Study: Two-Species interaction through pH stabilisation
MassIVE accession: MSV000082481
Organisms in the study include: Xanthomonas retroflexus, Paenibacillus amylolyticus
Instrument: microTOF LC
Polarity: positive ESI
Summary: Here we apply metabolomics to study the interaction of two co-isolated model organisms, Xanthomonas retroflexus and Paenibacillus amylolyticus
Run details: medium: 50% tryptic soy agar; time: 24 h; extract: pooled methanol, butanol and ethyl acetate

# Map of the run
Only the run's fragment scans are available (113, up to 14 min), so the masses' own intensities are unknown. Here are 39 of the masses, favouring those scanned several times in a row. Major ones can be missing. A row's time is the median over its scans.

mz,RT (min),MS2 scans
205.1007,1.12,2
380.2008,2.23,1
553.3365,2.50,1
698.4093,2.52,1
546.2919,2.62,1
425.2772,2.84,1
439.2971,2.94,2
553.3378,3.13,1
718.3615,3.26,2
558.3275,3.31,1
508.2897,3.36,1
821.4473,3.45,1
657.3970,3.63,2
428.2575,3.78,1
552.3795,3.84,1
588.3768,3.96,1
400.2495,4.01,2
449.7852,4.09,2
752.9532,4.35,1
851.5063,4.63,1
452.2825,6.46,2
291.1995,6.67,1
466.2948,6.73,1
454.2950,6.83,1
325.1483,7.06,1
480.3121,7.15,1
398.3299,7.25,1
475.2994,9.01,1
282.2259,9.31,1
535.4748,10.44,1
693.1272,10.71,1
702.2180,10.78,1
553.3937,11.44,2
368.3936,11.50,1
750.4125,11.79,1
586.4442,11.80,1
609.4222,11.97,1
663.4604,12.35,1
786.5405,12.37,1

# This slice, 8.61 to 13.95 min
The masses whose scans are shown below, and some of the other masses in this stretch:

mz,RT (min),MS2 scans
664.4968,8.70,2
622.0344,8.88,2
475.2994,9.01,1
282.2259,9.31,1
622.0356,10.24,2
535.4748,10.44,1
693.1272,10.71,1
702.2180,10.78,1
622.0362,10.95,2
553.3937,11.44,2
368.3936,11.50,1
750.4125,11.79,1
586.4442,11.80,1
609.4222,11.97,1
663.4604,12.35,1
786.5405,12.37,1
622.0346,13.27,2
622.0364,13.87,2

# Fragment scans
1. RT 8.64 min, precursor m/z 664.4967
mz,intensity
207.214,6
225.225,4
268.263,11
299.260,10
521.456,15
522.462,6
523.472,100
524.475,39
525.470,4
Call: Tentatively the lipid PE 30:0 (C35H70NO8P, [M+H]+). A better scan would help confirm this.
Peak formulas, by exact mass:
  523.472 C33H63O4+
  299.260 C18H35O3+
  268.263 C17H34NO+
  207.214 C15H27+

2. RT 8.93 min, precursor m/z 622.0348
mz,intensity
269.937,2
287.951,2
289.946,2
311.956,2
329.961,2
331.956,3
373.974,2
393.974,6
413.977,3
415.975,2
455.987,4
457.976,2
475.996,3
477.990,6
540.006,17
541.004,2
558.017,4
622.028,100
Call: Reads as inorganic or metal-containing ion. A better scan would help confirm this.

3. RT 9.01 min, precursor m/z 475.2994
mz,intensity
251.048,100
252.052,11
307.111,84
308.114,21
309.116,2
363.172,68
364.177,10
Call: C28H44O4P+; most likely C28H43O4P as [M+H]+. No structure assigned.
Peak formulas, by exact mass:
  363.172 C20H28O4P+
  307.111 C16H20O4P+

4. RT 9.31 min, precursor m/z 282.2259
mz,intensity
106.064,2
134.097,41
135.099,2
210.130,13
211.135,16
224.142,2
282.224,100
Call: Best ion formula, uncertain: C17H32NS+.
Peak formulas, by exact mass:
  282.224 C17H32NS+ precursor
  210.130 C12H20NS+ (C5H12 lost)
  134.097 C9H12N+
  106.064 C7H8N+

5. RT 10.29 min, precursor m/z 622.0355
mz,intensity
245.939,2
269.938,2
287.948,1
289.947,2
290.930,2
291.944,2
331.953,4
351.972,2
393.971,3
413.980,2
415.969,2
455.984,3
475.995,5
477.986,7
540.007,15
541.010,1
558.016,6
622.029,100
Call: Reads as inorganic or metal-containing ion. A better scan would help confirm this.

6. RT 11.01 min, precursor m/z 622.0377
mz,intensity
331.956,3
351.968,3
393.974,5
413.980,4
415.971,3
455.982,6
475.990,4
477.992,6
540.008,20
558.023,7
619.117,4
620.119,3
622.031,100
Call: Reads as inorganic or metal-containing ion. A better scan would help confirm this.

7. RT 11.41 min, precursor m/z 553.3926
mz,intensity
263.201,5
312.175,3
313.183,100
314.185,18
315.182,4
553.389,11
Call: C30H58NaO5S+; most likely C30H58O5S as [M+Na]+. No structure assigned.
Possible structures for C30H58O5S [M+Na]+ (probability):
  Didodecyl 3,3'-sulphinylbispropionate, CCCCCCCCCCCCOC(=O)CC[S+]([O-])CCC(=O)OCCCCCCCCCCCC (0.37)
  other (0.63)

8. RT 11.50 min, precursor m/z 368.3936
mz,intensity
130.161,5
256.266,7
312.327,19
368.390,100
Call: Best ion formula, uncertain: C24H50NO+.
Peak formulas, by exact mass:
  368.390 C24H50NO+ precursor
  312.327 C20H42NO+ (C4H8 lost)
  256.266 C16H34NO+
  130.161 C8H20N+

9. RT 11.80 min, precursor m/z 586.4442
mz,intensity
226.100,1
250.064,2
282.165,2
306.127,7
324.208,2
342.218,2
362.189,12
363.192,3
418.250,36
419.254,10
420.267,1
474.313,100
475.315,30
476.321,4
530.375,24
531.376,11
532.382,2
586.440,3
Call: C36H61NO3P+; most likely C36H60NO3P as [M+H]+. No structure assigned.
Peak formulas, by exact mass:
  586.440 C36H61NO3P+ precursor
  530.375 C32H53NO3P+ (C4H8 lost)
  474.313 C28H45NO3P+
  418.250 C24H37NO3P+
  362.189 C20H29NO3P+
Possible structures for C36H60NO3P [M+H]+ (probability):
  CCCCN(CCCC)P(=O)(Oc1ccc(C(C)(C)C)cc1C(C)(C)C)Oc1ccc(C(C)(C)C)cc1C(C)(C)C (in silico) (0.11)
  CC(C)(C)c1cc(C(C)(C)C)c(OP(N)(=O)Oc2c(C(C)(C)C)cc(C(C)(C)C)cc2C(C)(C)C)c(C(C)(C)C)c1 (in silico) (0.03)
  other (0.86)

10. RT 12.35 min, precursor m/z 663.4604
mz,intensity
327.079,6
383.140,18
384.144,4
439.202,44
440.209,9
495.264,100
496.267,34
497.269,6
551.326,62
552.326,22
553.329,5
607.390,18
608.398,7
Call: Likely Tris(2,4-di-tert-butylphenyl)phosphate, CC(C)(C)c1ccc(OP(=O)(Oc2ccc(C(C)(C)C)cc2C(C)(C)C)Oc2ccc(C(C)(C)C)cc2C(C)(C)C)c(C(C)(C)C)c1 (C42H63O4P, [M+H]+). Likely class: Organic phosphoric acids and derivatives.
Peak formulas, by exact mass:
  607.390 C38H56O4P+ (C4H8 lost)
  551.326 C34H48O4P+
  495.264 C30H40O4P+
  439.202 C26H32O4P+
  383.140 C22H24O4P+
Possible structures for C42H63O4P [M+H]+ (probability):
  Tris(2,4-di-tert-butylphenyl)phosphate, CC(C)(C)c1ccc(OP(=O)(Oc2ccc(C(C)(C)C)cc2C(C)(C)C)Oc2ccc(C(C)(C)C)cc2C(C)(C)C)c(C(C)(C)C)c1 (0.84)
  other (0.16)

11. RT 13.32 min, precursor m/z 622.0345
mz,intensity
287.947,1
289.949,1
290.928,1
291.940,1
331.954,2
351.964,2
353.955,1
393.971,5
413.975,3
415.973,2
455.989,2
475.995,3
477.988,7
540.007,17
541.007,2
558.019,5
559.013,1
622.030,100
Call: Reads as inorganic or metal-containing ion. A better scan would help confirm this.

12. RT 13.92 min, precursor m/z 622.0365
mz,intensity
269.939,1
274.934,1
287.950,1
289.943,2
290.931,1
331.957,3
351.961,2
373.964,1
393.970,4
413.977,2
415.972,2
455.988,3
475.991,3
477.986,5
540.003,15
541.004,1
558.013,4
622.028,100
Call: Reads as inorganic or metal-containing ion. A better scan would help confirm this.

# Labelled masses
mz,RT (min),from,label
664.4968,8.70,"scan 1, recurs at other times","tentatively PE 30:0, C35H70NO8P [M+H]+ (perhaps background, or a peak's tail)"
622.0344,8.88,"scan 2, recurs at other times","probably an inorganic or metal-containing ion (perhaps background, or a peak's tail)"
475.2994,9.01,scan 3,probably C28H43O4P [M+H]+
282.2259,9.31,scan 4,tentatively C17H32NS+
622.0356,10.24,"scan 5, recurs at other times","probably an inorganic or metal-containing ion (perhaps background, or a peak's tail)"
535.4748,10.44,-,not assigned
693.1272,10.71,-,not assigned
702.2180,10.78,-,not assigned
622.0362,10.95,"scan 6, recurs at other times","probably an inorganic or metal-containing ion (perhaps background, or a peak's tail)"
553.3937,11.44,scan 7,probably C30H58O5S [M+Na]+
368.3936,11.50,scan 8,tentatively C24H50NO+
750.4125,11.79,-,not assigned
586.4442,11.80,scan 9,probably C36H60NO3P [M+H]+
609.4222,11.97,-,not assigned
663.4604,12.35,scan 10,"likely Tris(2,4-di-tert-butylphenyl)phosphate, C42H63O4P [M+H]+, usually a lab contaminant"
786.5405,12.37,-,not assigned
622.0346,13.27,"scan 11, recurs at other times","probably an inorganic or metal-containing ion (perhaps background, or a peak's tail)"
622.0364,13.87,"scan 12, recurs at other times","probably an inorganic or metal-containing ion (perhaps background, or a peak's tail)"